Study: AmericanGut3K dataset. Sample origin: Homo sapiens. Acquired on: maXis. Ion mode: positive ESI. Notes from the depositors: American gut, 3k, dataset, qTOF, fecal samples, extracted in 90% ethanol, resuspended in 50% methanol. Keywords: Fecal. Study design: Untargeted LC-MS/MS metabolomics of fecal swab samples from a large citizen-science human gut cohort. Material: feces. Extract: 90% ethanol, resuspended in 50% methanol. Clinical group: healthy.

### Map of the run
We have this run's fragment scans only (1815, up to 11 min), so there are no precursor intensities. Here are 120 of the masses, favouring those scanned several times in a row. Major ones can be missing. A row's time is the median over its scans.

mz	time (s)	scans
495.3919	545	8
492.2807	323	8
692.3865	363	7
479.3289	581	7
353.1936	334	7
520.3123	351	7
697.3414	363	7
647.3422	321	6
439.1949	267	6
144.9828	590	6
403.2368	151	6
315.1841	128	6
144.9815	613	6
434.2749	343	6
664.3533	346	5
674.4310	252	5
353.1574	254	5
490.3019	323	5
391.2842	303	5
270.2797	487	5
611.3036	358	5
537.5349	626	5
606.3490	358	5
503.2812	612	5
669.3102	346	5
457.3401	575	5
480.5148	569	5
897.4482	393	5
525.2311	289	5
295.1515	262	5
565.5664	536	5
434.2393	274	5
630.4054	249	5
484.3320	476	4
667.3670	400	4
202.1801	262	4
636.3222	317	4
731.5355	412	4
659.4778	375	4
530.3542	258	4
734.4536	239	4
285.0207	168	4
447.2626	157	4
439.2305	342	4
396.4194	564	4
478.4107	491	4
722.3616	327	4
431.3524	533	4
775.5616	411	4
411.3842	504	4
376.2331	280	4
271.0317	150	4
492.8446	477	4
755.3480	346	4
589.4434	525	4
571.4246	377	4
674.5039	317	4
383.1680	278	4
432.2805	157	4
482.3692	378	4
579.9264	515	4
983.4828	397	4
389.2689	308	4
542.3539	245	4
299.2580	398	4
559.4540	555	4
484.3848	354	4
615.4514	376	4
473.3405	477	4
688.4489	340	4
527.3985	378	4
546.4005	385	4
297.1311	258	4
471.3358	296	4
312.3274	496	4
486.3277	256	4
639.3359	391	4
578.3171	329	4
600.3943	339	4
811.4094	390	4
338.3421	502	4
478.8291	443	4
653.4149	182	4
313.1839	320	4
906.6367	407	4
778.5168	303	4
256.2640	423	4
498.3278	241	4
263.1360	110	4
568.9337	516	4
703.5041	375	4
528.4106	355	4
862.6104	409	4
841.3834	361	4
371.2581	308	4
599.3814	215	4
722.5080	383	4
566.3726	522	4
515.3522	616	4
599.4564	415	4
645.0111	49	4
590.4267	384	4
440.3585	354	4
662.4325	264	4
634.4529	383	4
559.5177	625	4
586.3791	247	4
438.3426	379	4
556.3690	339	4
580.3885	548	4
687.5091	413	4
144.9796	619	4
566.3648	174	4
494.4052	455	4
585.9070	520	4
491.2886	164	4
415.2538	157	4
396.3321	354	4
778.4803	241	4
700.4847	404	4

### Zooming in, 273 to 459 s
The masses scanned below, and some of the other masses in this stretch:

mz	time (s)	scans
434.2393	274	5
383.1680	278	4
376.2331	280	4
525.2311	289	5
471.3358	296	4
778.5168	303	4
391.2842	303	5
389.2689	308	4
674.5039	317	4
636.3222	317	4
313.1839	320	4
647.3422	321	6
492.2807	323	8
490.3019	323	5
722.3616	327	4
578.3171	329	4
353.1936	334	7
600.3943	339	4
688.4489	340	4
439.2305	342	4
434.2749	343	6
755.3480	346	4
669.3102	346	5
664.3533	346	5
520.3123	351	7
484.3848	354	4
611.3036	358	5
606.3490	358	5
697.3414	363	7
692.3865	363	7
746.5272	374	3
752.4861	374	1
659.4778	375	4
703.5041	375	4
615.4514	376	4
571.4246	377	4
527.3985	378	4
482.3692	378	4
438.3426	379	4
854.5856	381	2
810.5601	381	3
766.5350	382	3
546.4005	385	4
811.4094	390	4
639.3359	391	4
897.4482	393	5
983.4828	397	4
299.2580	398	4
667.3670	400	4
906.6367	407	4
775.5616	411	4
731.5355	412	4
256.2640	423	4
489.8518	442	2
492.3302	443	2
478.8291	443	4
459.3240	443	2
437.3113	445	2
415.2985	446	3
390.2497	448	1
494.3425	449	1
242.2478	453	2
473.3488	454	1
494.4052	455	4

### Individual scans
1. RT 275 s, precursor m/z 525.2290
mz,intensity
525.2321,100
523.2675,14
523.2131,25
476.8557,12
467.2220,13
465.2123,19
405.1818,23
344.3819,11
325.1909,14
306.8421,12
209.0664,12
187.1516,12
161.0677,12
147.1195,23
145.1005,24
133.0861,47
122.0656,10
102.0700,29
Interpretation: Ion formula probably C24H38NaO11+. A better scan would help confirm this.

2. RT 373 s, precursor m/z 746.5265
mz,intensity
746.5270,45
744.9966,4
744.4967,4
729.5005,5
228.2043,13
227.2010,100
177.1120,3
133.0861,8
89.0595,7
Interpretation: Likely CCCCCCCCCCCC(=O)OCCOCCOCCOCCOCCOCCOCCOCCOCCOCCOCCOCCO or a close isomer (C36H72O14, [M+NH4]+). Likely class: Fatty Acyls.
Peak formulas, by exact mass: m/z 89.0595 C4H9O2+; m/z 227.2010 C14H27O2+; m/z 729.5005 C36H73O14+; m/z 746.5270 C36H76NO14+ precursor

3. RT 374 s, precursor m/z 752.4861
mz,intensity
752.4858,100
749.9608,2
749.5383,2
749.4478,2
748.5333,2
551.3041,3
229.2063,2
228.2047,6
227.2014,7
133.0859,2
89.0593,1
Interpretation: By mass alone: 89.0593 C4H9O2+. Formula: undetermined. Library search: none.

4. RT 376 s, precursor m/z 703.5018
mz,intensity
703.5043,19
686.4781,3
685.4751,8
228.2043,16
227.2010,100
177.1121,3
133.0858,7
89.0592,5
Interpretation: Ion formula probably C34H72NO13+. What was isolated is the M+1 isotope of that ion.

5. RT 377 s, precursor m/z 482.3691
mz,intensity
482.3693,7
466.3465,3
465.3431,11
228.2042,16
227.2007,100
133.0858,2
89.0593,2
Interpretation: Likely CCCCCCCCCCCC(=O)OCCOCCOCCOCCOCCOCCO or a close isomer (C24H48O8, [M+NH4]+). Likely class: Fatty Acyls.
Peak formulas, by exact mass: m/z 227.2007 C14H27O2+; m/z 465.3431 C24H49O8+; m/z 482.3693 C24H52NO8+ precursor

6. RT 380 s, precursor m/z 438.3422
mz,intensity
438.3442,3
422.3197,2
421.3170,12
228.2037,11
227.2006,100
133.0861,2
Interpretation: Likely CCCCCCCCCCCC(=O)OCCOCCOCCOCCOCCO or a close isomer (C22H44O7, [M+NH4]+). Likely class: Fatty Acyls.
Peak formulas, by exact mass: m/z 227.2006 C14H27O2+; m/z 421.3170 C22H45O7+; m/z 438.3442 C22H48NO7+ precursor

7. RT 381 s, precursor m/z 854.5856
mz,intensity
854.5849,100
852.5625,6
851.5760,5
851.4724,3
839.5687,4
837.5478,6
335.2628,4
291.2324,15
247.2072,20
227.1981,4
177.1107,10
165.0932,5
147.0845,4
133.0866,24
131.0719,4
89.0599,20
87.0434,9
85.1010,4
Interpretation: Tentatively CCCCCCCCCc1ccc(OCCOCCOCCOCCOCCOCCOCCOCCOCCOCCOCCOCCOCCOCCO)cc1 or a related isomer (C43H80O15, [M+NH4]+).
Peak formulas, by exact mass: m/z 85.1010 C6H13+; m/z 87.0434 C4H7O2+; m/z 89.0599 C4H9O2+; m/z 291.2324 C19H31O2+; m/z 854.5849 C43H84NO15+ precursor
Chance of each structure for C43H80O15 [M+NH4]+: CCCCCCCCCc1ccc(OCCOCCOCCOCCOCCOCCOCCOCCOCCOCCOCCOCCOCCOCCO)cc1 0.41; CCCCCCC(C)(C)c1ccc(OCCOCCOCCOCCOCCOCCOCCOCCOCCOCCOCCOCCOCCOCCO)cc1 0.19; something else 0.40

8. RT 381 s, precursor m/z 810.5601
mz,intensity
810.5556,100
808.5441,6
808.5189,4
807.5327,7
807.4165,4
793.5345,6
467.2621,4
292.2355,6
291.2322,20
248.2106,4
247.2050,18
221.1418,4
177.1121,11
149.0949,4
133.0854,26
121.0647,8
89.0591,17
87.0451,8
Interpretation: Tentatively CCCCCCCCCc1ccc(OCCOCCOCCOCCOCCOCCOCCOCCOCCOCCOCCOCCOCCO)cc1 (C41H76O14, [M+NH4]+). A better scan would help confirm this.
Peak formulas, by exact mass: m/z 89.0591 C4H9O2+; m/z 121.0647 C8H9O+; m/z 149.0949 C10H13O+; m/z 221.1418 C13H19NO2+•; m/z 247.2050 C17H27O+; m/z 291.2322 C19H31O2+; m/z 810.5556 C41H80NO14+ precursor
Chance of each structure for C41H76O14 [M+NH4]+: CCCCCCCCCc1ccc(OCCOCCOCCOCCOCCOCCOCCOCCOCCOCCOCCOCCOCCO)cc1 0.62; something else 0.38

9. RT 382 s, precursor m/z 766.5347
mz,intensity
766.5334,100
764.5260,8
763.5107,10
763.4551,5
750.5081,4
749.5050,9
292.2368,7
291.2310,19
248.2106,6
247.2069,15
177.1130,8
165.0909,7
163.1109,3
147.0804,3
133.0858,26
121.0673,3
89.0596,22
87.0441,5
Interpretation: Ion formula probably C39H76NO13+.
Peak formulas, by exact mass: m/z 87.0441 C4H7O2+; m/z 89.0596 C4H9O2+; m/z 147.0804 C10H11O+; m/z 163.1109 C11H15O+; m/z 165.0909 C10H13O2+; m/z 291.2310 C19H31O2+; m/z 749.5050 C39H73O13+; m/z 766.5334 C39H76NO13+ precursor
Chance of each structure for C39H72O13 [M+NH4]+: CCCCCCCCCc1ccc(OCCOCCOCCOCCOCCOCCOCCOCCOCCOCCOCCOCCO)cc1 0.48; something else 0.52

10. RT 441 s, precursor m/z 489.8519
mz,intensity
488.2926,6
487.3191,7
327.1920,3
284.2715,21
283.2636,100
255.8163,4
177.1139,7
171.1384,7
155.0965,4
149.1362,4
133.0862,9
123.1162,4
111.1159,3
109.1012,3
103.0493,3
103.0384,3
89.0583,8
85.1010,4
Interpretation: By mass alone: 171.1384 C10H19O2+. Formula: undetermined. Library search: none.

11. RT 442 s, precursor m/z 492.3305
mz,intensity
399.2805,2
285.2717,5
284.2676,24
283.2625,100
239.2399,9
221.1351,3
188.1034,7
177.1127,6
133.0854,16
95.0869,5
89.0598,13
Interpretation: Ion formula probably C28H46NO6+. A better scan would help confirm this.
Peak formulas, by exact mass: m/z 283.2625 C18H35O2+

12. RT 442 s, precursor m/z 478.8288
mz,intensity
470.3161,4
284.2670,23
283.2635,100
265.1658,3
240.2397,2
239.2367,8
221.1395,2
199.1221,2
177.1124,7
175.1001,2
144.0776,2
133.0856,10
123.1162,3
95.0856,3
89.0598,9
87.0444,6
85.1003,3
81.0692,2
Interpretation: By mass alone: 89.0598 C4H9O2+, 87.0444 C4H7O2+. Formula: undetermined. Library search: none.

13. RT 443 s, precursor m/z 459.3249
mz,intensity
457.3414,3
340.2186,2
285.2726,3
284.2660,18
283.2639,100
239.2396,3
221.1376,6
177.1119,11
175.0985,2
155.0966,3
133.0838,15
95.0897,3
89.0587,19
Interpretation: Ion formula probably C27H43N2O4+. A better scan would help confirm this.
Peak formulas, by exact mass: m/z 283.2639 C18H35O2+

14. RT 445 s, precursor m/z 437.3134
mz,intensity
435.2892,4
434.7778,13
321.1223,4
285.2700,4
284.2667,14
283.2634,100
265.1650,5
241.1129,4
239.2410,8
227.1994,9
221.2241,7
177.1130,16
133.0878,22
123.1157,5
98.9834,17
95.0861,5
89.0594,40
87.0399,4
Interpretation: By mass alone: 95.0861 C7H11+, 89.0594 C4H9O2+. Formula: undetermined. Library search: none.

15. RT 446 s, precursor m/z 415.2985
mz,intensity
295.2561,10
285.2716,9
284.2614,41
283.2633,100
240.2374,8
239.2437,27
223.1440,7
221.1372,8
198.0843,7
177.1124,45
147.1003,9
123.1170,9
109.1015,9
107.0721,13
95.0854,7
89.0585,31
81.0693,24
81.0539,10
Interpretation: By mass alone: 123.1170 C9H15+, 109.1015 C8H13+, 95.0854 C7H11+, 89.0585 C4H9O2+, 81.0693 C6H9+. Formula: undetermined. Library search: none.

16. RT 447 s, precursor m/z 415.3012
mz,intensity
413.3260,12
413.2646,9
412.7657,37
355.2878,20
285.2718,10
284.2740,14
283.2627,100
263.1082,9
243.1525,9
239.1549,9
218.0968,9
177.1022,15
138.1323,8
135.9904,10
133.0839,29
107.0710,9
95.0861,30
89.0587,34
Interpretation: By mass alone: 107.0710 C4H11O3+, 95.0861 C7H11+, 89.0587 C4H9O2+. Formula: undetermined. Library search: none.

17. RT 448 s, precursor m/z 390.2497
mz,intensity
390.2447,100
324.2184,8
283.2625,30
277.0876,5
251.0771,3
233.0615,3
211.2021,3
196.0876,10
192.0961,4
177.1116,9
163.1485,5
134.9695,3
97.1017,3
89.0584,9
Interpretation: By mass alone: 163.1485 C12H19+, 97.1017 C7H13+. Formula: undetermined. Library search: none.

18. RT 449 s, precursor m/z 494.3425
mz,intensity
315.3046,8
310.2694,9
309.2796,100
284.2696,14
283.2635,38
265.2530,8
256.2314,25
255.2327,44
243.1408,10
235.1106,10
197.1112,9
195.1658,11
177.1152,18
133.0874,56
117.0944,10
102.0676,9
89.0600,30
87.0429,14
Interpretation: By mass alone: 89.0600 C4H9O2+, 87.0429 C4H7O2+. Formula: undetermined. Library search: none.

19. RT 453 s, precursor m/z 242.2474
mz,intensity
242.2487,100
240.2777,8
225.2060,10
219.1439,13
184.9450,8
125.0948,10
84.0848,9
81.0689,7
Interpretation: Composition C15H32NO+; not identified further. A better scan would help confirm this.

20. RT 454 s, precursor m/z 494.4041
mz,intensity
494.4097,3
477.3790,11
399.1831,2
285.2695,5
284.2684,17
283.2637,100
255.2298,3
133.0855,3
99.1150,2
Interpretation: Composition C26H56NO7+; not identified further. Much of the strong signal is not assigned to this ion.

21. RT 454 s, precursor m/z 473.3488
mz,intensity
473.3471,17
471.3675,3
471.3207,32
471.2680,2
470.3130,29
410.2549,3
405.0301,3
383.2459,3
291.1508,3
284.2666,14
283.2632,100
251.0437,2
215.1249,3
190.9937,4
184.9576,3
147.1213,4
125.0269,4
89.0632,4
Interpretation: Ion formula probably C26H49O7+. A better scan would help confirm this.
Peak formulas, by exact mass: m/z 283.2632 C18H35O2+; m/z 473.3471 C26H49O7+ precursor

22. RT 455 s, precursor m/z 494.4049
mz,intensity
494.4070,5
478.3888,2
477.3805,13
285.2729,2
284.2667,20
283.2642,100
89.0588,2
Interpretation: Composition C26H56NO7+; not identified further. Much of the strong signal is not assigned to this ion.

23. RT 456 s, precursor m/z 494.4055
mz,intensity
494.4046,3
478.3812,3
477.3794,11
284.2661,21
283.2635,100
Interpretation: Composition C26H56NO7+; not identified further. Much of the strong signal is not assigned to this ion.

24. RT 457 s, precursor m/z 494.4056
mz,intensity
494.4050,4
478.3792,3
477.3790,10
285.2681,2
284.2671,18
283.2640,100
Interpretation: Composition C26H56NO7+; not identified further. Much of the strong signal is not assigned to this ion.

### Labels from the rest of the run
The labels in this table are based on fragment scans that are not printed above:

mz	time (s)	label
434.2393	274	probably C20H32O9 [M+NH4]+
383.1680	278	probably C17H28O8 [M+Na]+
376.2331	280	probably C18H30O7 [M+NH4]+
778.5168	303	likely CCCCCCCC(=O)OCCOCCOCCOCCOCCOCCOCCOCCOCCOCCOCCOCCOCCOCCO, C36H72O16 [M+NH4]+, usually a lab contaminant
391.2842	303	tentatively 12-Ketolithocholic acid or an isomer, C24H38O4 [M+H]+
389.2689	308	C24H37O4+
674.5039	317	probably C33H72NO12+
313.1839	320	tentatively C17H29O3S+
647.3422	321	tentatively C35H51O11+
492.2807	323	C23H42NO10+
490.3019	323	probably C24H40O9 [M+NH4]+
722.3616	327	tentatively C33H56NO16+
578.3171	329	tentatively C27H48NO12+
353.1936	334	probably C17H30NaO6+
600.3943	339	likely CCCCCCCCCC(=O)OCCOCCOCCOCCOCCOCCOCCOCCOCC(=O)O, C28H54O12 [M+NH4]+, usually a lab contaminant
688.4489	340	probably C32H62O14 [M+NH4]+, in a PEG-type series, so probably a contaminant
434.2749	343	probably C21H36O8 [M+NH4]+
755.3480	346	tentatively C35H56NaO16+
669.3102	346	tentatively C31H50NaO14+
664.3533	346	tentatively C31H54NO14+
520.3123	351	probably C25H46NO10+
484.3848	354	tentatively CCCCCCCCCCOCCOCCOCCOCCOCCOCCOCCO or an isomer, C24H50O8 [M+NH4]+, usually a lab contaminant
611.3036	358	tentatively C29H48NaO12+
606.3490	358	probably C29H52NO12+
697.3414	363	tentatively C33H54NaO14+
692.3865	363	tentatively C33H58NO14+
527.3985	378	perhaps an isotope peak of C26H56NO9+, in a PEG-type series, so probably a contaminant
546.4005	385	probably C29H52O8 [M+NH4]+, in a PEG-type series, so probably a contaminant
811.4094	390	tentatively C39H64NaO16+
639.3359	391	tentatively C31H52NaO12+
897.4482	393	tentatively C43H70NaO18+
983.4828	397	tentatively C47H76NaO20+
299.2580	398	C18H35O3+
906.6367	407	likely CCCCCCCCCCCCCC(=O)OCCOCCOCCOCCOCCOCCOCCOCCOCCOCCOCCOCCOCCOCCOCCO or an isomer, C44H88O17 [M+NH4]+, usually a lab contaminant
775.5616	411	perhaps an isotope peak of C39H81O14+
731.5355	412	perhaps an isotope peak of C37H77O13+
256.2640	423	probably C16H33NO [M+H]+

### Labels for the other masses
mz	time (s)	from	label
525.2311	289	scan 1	tentatively C24H38NaO11+
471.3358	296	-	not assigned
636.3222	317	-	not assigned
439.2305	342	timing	probably [M+Na]+ of the molecule that gives 434.2749 (C21H36O8)
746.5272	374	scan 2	likely CCCCCCCCCCCC(=O)OCCOCCOCCOCCOCCOCCOCCOCCOCCOCCOCCOCCO or an isomer, C36H72O14 [M+NH4]+, usually a lab contaminant
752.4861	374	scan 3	not assigned
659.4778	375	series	likely a PEG-type polymer or detergent, in a series with steps of C2H4O
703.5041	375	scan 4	perhaps an isotope peak of C34H72NO13+, in a PEG-type series, so probably a contaminant
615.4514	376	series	likely a PEG-type polymer or detergent, in a series with steps of C2H4O
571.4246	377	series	likely a PEG-type polymer or detergent, in a series with steps of C2H4O
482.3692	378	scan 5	likely CCCCCCCCCCCC(=O)OCCOCCOCCOCCOCCOCCO or an isomer, C24H48O8 [M+NH4]+, usually a lab contaminant
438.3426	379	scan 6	likely CCCCCCCCCCCC(=O)OCCOCCOCCOCCOCCO or an isomer, C22H44O7 [M+NH4]+, usually a lab contaminant
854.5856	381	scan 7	tentatively CCCCCCCCCc1ccc(OCCOCCOCCOCCOCCOCCOCCOCCOCCOCCOCCOCCOCCOCCO)cc1 or an isomer, C43H80O15 [M+NH4]+, usually a lab contaminant
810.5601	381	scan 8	tentatively CCCCCCCCCc1ccc(OCCOCCOCCOCCOCCOCCOCCOCCOCCOCCOCCOCCOCCO)cc1, C41H76O14 [M+NH4]+, usually a lab contaminant
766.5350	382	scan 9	tentatively C39H76NO13+, in a PEG-type series, so probably a contaminant
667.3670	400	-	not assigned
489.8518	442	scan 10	not assigned
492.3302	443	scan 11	tentatively C28H46NO6+
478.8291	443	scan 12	not assigned
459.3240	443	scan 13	tentatively C27H43N2O4+
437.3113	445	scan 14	not assigned
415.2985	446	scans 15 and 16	not assigned
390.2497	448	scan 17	not assigned
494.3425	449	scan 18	not assigned
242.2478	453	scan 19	probably C15H32NO+
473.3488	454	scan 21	tentatively C26H49O7+
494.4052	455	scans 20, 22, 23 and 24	probably C26H56NO7+ (the spectrum may be mixed)

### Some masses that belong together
- At 343 s, 2 masses probably come from one molecule, C21H36O8: 434.2749 [M+NH4]+ and 439.2305 [M+Na]+.